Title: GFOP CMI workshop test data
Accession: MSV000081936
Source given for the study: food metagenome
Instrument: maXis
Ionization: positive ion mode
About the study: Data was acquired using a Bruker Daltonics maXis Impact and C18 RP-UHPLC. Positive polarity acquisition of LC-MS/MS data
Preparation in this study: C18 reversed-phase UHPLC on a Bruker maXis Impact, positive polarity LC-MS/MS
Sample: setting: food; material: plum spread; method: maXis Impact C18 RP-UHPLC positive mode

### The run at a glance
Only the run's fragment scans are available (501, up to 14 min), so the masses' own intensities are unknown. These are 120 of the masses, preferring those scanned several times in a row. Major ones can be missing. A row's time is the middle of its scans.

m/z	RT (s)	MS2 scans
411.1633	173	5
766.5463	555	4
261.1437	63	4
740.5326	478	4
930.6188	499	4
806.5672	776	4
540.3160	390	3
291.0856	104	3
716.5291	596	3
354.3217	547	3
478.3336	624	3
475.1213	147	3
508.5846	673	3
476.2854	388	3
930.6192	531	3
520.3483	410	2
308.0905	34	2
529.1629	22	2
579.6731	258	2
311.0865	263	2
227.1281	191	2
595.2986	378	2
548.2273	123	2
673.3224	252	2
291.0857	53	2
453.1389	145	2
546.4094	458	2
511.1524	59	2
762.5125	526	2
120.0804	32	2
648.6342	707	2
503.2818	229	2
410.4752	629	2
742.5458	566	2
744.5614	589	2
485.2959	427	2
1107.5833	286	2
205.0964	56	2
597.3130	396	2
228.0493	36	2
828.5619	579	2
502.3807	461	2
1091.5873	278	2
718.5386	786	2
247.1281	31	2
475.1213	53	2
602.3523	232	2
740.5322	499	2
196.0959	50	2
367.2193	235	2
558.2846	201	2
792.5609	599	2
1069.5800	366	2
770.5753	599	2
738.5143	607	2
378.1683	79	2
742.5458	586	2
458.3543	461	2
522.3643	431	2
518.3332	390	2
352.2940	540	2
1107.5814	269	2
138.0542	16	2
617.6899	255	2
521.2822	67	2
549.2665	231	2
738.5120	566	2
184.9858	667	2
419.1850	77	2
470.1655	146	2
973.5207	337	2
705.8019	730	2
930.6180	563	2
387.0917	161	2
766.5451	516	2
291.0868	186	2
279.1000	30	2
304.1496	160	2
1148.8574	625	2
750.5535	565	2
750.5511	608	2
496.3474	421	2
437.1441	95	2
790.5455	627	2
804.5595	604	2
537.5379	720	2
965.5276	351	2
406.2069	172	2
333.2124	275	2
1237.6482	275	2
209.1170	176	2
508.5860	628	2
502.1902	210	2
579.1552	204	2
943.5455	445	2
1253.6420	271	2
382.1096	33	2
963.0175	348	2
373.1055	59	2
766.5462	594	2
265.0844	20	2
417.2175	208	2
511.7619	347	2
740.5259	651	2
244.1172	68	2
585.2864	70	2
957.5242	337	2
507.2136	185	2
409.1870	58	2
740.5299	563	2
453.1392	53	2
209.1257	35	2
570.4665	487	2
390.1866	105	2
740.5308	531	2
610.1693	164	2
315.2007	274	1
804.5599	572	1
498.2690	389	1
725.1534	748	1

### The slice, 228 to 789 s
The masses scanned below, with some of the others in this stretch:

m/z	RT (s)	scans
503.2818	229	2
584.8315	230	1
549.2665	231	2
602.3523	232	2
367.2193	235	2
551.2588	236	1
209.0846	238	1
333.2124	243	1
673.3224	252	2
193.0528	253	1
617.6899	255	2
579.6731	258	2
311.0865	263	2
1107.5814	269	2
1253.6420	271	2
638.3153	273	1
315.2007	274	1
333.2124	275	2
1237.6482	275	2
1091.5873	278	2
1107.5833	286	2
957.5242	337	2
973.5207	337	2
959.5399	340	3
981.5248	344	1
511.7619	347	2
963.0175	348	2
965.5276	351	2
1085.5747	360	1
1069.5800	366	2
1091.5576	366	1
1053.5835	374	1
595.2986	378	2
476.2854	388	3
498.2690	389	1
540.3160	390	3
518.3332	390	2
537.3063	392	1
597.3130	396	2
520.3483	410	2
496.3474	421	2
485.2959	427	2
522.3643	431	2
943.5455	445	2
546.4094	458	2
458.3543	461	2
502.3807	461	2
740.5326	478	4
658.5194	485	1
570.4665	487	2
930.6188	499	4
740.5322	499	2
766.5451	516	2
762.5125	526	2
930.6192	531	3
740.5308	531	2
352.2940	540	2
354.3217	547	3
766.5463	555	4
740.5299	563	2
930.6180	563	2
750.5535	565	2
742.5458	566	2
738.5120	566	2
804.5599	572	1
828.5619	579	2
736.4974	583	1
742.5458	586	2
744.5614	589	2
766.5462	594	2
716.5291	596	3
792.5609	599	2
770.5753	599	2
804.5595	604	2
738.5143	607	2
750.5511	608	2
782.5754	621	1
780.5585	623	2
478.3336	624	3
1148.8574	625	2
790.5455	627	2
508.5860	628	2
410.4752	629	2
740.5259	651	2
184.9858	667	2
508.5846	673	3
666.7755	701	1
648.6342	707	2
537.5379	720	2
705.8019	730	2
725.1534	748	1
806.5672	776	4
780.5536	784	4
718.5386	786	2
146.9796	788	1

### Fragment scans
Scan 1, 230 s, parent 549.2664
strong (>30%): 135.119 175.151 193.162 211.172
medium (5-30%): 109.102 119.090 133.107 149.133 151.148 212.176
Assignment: Fragments with one fitting formula: 151.148 C11H19+, 149.133 C11H17+, 109.102 C8H13+.

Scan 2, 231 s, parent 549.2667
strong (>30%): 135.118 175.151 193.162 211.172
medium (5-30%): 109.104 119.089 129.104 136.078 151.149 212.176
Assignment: Unknown.

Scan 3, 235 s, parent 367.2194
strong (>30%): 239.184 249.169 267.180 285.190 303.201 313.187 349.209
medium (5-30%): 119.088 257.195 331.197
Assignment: Neutral losses: H2O to 349.209, 2 H2O to 331.197, 3 H2O to 313.187.

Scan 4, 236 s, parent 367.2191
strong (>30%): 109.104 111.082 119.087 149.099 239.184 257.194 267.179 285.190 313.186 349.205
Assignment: Neutral losses: 3 H2O to 313.186.

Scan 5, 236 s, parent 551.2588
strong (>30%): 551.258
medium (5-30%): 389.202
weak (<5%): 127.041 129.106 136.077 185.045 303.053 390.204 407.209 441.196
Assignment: Best ion formula, uncertain: C26H36N6NaO6+. This ion alone may not settle the call.
Peak assignments: 136.077 = C8H10NO+; 407.209 = C23H27N4O3+; 551.258 = precursor

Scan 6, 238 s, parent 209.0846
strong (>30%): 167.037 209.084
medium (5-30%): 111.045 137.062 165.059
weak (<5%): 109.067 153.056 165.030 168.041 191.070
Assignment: Neutral losses: C3H6 to 167.037. Candidate ion formulas, none certain: C8H17O4S+ 0.15; C9H13N4S+ 0.09.

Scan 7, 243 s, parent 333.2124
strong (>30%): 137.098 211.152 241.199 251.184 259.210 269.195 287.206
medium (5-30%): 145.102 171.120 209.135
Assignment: Neutral losses: CH2O2 to 287.206, CH2O2 + H2O to 269.195. Candidate ion formulas, none certain: C14H29N4O5+ 0.14.

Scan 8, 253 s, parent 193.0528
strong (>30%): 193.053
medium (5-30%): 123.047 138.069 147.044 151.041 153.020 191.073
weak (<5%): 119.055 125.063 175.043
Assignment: Neutral losses: H2O to 175.043, C2H2O to 151.041.

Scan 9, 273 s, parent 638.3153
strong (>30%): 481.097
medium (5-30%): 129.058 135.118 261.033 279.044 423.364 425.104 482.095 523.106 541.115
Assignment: Best ion formula, uncertain: C33H44N5O8+. A better scan would help confirm this. Some main peaks are unassigned, so the spectrum may be mixed.

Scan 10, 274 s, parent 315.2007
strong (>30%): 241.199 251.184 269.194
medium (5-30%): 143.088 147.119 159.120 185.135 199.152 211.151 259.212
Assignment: Neutral losses: CH2O2 to 269.194, CH2O2 + H2O to 251.184, C2H2O3 to 241.199. Candidate ion formulas, none certain: C17H31O3S+ 0.13.

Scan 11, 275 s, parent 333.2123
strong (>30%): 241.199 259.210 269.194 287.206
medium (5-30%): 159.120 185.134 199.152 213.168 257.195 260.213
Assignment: Neutral losses: CH2O2 to 287.206, CH2O2 + H2O to 269.194, C2H2O3 to 259.210.

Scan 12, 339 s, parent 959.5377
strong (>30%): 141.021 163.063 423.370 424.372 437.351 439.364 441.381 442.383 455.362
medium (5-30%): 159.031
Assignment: Not annotated.

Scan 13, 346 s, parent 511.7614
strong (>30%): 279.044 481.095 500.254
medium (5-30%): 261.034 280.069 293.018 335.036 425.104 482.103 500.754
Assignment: No annotation.

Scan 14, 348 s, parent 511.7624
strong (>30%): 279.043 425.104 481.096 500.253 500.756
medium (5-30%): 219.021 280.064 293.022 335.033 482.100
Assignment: Unassigned.

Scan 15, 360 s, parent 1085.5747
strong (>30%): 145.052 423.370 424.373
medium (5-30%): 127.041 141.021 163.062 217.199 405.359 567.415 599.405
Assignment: Best ion formula, uncertain: C51H89O24+. The call may need more than this one scan. Some main peaks are unassigned, so the spectrum may be mixed.

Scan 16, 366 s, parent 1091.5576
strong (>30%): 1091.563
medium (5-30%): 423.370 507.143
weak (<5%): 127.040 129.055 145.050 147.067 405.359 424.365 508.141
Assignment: Best ion formula, uncertain: C53H87O23+.
Peak assignments: 129.055 = C6H9O3+; 145.050 = C6H9O4+; 405.359 = C23H49O5+; 507.143 = C31H23O7+; 1091.563 = precursor
Possible structures for C53H86O23 [M+H]+ (probability): Araliasaponin III, CC1(C)CCC2(C(=O)OC3OC(CO)C(O)C(O)C3O)C(O)CC3(C)C(=CCC4C5(C)CCC(OC6OCC(O)C(OC7OC(CO)C(O)C(OC8OC(CO)C(O)C(O)C8O)C7O)C6O)C(C)(C)C5CCC43C)C2C1: 0.10; CC1(C)CCC2(C(=O)OC3OC(COC4OC(CO)C(O)C(O)C4O)C(O)C(O)C3O)CCC3(C)C(=CCC4C5(C)CCC(OC6OCC(O)C(O)C6OC6OC(CO)C(O)C(O)C6O)C(C)(CO)C5CCC43C)C2C1: 0.05; CC1(C)CCC2(C(=O)OC3OC(COC4OC(CO)C(O)C(O)C4O)C(O)C(O)C3O)CCC3(C)C(=CCC4C5(C)CCC(OC6OC(CO)C(O)C(O)C6OC6OCC(O)C(O)C6O)C(C)(CO)C5CCC43C)C2C1: 0.04; CC1(C)CCC2(C(=O)OC3OC(COC4OC(CO)C(O)C(O)C4O)C(O)C(O)C3O)CCC3(C)C(=CCC4C5(C)CCC(OC6OCC(O)C(OC7OC(CO)C(O)C(O)C7O)C6O)C(C)(CO)C5CCC43C)C2C1: 0.04; CC1(C)CCC2(C(=O)OC3OC(COC4OC(CO)C(O)C(O)C4O)C(O)C(O)C3O)CCC3(C)C(=CCC4C5(C)CCC(OC6OC(CO)C(O)C(OC7OCC(O)C(O)C7O)C6O)C(C)(CO)C5CCC43C)C2C1: 0.03; none of these: 0.74

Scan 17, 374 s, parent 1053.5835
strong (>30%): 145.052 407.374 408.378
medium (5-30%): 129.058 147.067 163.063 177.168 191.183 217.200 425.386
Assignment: A weak lead: LPC 18:4, C26H46NO7P, [2M+Na]+. This ion alone may not settle the call.

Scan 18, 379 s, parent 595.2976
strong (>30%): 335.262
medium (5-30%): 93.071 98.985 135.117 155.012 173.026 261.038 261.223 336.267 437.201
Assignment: Fragments with one fitting formula: 135.117 C10H15+, 93.071 C7H9+.

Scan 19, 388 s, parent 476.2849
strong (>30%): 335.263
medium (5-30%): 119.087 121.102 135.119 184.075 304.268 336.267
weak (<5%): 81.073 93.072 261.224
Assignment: Neutral losses: C2H8NO4P to 335.263. Fragments with one fitting formula: 121.102 C9H13+.

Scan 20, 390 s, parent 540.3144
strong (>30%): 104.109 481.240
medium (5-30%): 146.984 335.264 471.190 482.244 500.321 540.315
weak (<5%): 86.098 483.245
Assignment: Best ion formula, uncertain: C28H46NO9+. The call may need more than this one scan.
Peak assignments: 481.240 = C25H37O9+ (loss of C3H9N); 540.315 = precursor

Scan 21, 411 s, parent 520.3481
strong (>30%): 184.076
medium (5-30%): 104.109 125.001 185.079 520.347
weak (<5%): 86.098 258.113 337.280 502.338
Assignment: Not annotated.

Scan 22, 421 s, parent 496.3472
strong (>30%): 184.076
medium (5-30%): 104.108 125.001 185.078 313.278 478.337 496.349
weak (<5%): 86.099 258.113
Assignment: Unknown.

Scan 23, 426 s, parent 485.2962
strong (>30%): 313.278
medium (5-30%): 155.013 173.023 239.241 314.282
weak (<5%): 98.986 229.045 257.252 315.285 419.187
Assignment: Best ion formula, uncertain: C24H47NaO6P+. This ion alone may not settle the call. Some main peaks are unassigned, so the spectrum may be mixed.

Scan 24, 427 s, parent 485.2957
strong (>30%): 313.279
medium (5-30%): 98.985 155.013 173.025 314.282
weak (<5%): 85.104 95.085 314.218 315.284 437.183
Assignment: Best ion formula, uncertain: C24H47NaO6P+. This ion alone may not settle the call. Some main peaks are unassigned, so the spectrum may be mixed.

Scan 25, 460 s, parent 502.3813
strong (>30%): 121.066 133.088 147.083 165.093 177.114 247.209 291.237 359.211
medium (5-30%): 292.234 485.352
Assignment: Neutral losses: NH3 to 485.352.

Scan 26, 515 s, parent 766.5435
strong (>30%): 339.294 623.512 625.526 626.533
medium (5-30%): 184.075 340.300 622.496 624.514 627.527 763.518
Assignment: Neutral losses: C2H8NO4P to 625.526.

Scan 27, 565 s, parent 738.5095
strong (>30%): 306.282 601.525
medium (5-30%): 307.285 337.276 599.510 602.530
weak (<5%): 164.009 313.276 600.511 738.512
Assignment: Best ion formula, uncertain: C39H74NNaO8P+.

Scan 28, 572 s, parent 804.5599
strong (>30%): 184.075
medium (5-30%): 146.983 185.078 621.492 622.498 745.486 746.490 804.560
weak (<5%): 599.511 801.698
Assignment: Lipid PC 38:7 (C46H78NO8P, [M+H]+); chains and positions are not fixed.
Peak assignments: 146.983 = C4H4O4P+; 804.560 = precursor

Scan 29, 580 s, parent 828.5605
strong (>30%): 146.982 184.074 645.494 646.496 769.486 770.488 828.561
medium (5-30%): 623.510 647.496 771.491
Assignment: Neutral losses: C3H9N to 769.486.

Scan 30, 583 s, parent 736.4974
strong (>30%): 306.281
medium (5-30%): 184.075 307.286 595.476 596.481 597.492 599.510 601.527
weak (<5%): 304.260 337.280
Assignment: Composition C41H71NO8P+; not identified further.

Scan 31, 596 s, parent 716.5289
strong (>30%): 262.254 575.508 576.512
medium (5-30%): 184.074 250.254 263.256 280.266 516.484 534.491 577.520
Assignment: Composition C39H75NO8P+; not identified further.
Peak assignments: 250.254 = C17H32N+; 262.254 = C18H32N+; 577.520 = C37H69O4+

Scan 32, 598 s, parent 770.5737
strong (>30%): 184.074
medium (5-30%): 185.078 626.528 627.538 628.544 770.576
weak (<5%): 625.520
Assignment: Composition C43H81NO8P+; not identified further. Likely class: Glycerophospholipids.
Peak assignments: 626.528 = C37H73NO4P+; 627.538 = C41H71O4+; 770.576 = precursor

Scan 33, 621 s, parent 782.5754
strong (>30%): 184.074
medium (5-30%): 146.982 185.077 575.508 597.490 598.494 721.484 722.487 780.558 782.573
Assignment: Best ion formula, uncertain: C44H81NO8P+.

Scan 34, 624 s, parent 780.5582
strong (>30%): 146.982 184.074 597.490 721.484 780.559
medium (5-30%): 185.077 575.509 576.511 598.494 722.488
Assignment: A weak lead: PC 36:5, C44H78NO8P, [M+H]+.
Peak assignments: 721.484 = C41H70O8P+ (loss of C3H9N); 780.559 = precursor

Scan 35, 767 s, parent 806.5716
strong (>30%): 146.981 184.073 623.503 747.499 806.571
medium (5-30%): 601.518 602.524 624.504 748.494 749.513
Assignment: Ion C46H81NO8P+, likely [M+H]+ of C46H80NO8P; structure open.
Peak assignments: 184.073 = C5H15NO4P+; 601.518 = C39H69O4+; 624.504 = C37H71NO4P+; 747.499 = C43H72O8P+ (loss of C3H9N); 748.494 = C42H71NO8P+ (loss of C4H10); 749.513 = C43H74O8P+ (loss of C3H7N); 806.571 = precursor

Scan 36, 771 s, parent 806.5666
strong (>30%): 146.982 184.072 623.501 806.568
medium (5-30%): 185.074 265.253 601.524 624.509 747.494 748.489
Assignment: Ion C46H81NO8P+, likely [M+H]+ of C46H80NO8P; structure open.
Peak assignments: 184.072 = C5H15NO4P+; 265.253 = C18H33O+; 747.494 = C43H72O8P+ (loss of C3H9N); 748.489 = C42H71NO8P+ (loss of C4H10); 806.568 = precursor

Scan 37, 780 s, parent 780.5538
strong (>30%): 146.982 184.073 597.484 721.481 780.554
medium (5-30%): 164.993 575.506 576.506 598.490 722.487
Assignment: Composition C42H80NNaO8P+; not identified further.
Peak assignments: 146.982 = C2H5NaO4P+; 721.481 = C39H71NaO8P+ (loss of C3H9N); 780.554 = precursor

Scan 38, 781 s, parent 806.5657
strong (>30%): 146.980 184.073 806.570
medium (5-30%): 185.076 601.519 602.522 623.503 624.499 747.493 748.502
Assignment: Ion C46H81NO8P+, likely [M+H]+ of C46H80NO8P; structure open.
Peak assignments: 184.073 = C5H15NO4P+; 601.519 = C39H69O4+; 747.493 = C43H72O8P+ (loss of C3H9N); 806.570 = precursor

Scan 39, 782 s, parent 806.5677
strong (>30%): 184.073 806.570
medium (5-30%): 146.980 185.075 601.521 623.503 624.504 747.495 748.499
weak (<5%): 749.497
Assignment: Ion C46H81NO8P+, likely [M+H]+ of C46H80NO8P; structure open.
Peak assignments: 184.073 = C5H15NO4P+; 747.495 = C43H72O8P+ (loss of C3H9N)

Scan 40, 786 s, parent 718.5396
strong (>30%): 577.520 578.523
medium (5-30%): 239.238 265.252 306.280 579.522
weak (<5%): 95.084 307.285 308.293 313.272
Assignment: PE 34:1, C39H76NO8P, [M+H]+; phosphatidylethanolamine by its class-specific fragments.
Peak assignments: 239.238 = C16H31O+; 265.252 = C18H33O+; 306.280 = C20H36NO+; 577.520 = C37H69O4+

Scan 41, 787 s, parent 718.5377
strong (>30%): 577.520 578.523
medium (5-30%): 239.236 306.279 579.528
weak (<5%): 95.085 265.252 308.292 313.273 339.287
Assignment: Level 3: PE 34:1 | C39H76NO8P | [M+H]+.
Peak assignments: 239.236 = C16H31O+; 265.252 = C18H33O+; 306.279 = C20H36NO+; 308.292 = C20H38NO+; 577.520 = C37H69O4+

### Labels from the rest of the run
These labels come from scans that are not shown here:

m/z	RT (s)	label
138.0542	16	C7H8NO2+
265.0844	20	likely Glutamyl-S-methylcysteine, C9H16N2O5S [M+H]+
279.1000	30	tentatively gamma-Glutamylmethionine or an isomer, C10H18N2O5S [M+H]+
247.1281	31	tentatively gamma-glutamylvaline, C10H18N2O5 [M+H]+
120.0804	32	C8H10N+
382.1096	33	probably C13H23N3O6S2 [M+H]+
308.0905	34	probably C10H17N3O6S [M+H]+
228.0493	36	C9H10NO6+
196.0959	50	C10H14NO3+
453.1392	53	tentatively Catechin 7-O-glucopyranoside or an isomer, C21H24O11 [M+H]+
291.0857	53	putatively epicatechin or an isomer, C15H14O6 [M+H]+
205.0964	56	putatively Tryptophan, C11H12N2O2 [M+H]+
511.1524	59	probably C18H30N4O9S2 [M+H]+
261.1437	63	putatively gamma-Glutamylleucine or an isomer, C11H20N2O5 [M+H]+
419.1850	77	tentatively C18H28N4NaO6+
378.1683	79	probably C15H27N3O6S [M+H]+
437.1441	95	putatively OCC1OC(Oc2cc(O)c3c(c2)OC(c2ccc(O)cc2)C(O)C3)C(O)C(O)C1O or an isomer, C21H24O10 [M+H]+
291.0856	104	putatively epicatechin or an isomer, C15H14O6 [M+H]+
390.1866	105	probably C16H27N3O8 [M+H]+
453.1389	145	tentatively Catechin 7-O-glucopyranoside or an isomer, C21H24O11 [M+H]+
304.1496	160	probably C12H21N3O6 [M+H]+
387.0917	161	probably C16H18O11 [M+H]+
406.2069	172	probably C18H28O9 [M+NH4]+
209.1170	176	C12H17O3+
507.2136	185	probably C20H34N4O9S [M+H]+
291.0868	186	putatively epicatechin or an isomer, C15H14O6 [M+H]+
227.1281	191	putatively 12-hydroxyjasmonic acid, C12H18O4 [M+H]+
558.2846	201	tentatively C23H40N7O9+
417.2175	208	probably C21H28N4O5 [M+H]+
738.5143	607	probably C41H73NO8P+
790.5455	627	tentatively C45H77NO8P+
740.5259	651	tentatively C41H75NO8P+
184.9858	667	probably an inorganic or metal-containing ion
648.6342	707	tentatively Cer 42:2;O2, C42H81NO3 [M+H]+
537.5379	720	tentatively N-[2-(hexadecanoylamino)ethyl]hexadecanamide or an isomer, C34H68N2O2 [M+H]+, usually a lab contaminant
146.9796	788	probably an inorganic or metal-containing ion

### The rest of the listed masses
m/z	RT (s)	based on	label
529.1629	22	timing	probably [2M+H]+ of the molecule that gives 265.0844 (likely Glutamyl-S-methylcysteine)
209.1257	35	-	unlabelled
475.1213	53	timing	probably [M+Na]+ of the molecule that gives 453.1392 (tentatively Catechin 7-O-glucopyranoside or an isomer)
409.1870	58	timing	probably [2M+H]+ of the molecule that gives 205.0964 (putatively Tryptophan)
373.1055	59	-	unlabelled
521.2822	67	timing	probably [2M+H]+ of the molecule that gives 261.1437 (putatively gamma-Glutamylleucine or an isomer)
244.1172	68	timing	probably [M+H-NH3]+ of the molecule that gives 261.1437 (putatively gamma-Glutamylleucine or an isomer)
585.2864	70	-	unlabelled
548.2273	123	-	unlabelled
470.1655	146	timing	probably [M+NH4]+ of the molecule that gives 453.1389 (tentatively Catechin 7-O-glucopyranoside or an isomer)
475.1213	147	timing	probably [M+Na]+ of the molecule that gives 453.1389 (tentatively Catechin 7-O-glucopyranoside or an isomer)
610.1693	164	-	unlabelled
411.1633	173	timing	probably [M+Na]+ of the molecule that gives 406.2069 (C18H28O9)
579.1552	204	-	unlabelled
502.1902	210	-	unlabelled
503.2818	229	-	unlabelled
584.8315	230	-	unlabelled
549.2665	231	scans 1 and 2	unlabelled
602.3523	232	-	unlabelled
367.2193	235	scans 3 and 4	unlabelled
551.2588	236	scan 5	tentatively C26H36N6NaO6+
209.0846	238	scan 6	unlabelled
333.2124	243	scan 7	unlabelled
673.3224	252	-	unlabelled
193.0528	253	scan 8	unlabelled
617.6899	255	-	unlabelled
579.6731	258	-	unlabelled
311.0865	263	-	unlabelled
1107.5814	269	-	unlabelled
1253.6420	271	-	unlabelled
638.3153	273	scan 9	tentatively C33H44N5O8+ (the spectrum may be mixed)
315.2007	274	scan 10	unlabelled
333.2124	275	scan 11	unlabelled
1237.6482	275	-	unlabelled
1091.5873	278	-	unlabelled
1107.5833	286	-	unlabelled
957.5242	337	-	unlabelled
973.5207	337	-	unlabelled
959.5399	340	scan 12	unlabelled
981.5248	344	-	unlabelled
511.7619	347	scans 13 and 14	unlabelled
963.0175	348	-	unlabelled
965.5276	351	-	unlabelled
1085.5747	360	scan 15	tentatively C51H89O24+ (the spectrum may be mixed)
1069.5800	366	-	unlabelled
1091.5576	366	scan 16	tentatively C53H87O23+
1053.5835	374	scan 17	tentatively LPC 18:4, C26H46NO7P [2M+Na]+
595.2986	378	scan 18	unlabelled
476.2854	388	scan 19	unlabelled
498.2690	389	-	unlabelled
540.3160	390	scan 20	tentatively C28H46NO9+
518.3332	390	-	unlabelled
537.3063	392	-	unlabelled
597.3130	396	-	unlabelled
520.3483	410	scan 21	unlabelled
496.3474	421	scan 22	unlabelled
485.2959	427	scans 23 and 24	tentatively C24H47NaO6P+ (the spectrum may be mixed)
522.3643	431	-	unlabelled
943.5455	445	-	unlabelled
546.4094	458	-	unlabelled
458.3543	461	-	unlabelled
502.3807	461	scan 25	unlabelled
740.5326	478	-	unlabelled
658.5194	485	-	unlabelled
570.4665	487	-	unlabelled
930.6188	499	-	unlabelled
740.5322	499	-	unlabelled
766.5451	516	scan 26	unlabelled
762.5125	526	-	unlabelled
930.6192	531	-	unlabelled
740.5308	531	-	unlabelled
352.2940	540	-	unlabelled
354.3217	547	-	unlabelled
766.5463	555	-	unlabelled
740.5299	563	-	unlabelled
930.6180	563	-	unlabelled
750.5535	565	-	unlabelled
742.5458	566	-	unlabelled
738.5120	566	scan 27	tentatively C39H74NNaO8P+
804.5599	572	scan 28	PC 38:7, C46H78NO8P [M+H]+
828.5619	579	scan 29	unlabelled
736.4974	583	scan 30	probably C41H71NO8P+
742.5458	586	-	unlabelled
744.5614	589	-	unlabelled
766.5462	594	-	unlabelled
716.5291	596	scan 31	C39H75NO8P+
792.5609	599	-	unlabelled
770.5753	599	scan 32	C43H81NO8P+
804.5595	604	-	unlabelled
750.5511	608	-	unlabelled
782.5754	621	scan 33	tentatively C44H81NO8P+
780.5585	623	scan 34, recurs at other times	tentatively PC 36:5, C44H78NO8P [M+H]+ (perhaps background, or a peak's tail)
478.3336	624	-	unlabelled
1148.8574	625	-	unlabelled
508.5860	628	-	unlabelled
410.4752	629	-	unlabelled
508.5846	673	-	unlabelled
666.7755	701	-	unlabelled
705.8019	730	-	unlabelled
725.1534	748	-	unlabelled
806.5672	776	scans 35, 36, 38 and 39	probably C46H80NO8P [M+H]+
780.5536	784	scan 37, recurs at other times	C42H80NNaO8P+ (perhaps background, or a peak's tail)
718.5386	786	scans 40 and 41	PE 34:1, C39H76NO8P [M+H]+

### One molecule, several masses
- At 20 s, 2 masses probably come from one molecule, likely Glutamyl-S-methylcysteine (C9H16N2O5S): 265.0844 [M+H]+ and 529.1629 [2M+H]+.
- At 53 s, 2 masses probably come from one molecule, tentatively Catechin 7-O-glucopyranoside or an isomer (C21H24O11): 453.1392 [M+H]+ and 475.1213 [M+Na]+.
- At 56 s, 2 masses probably come from one molecule, putatively Tryptophan (C11H12N2O2): 205.0964 [M+H]+ and 409.1870 [2M+H]+.
- At 63 s, 3 masses probably come from one molecule, putatively gamma-Glutamylleucine or an isomer (C11H20N2O5): 261.1437 [M+H]+, 521.2822 [2M+H]+ and 244.1172 [M+H-NH3]+.
- At 145 s, 3 masses probably come from one molecule, tentatively Catechin 7-O-glucopyranoside or an isomer (C21H24O11): 453.1389 [M+H]+, 475.1213 [M+Na]+ and 470.1655 [M+NH4]+.
- At 172 s, 2 masses probably come from one molecule, C18H28O9: 406.2069 [M+NH4]+ and 411.1633 [M+Na]+.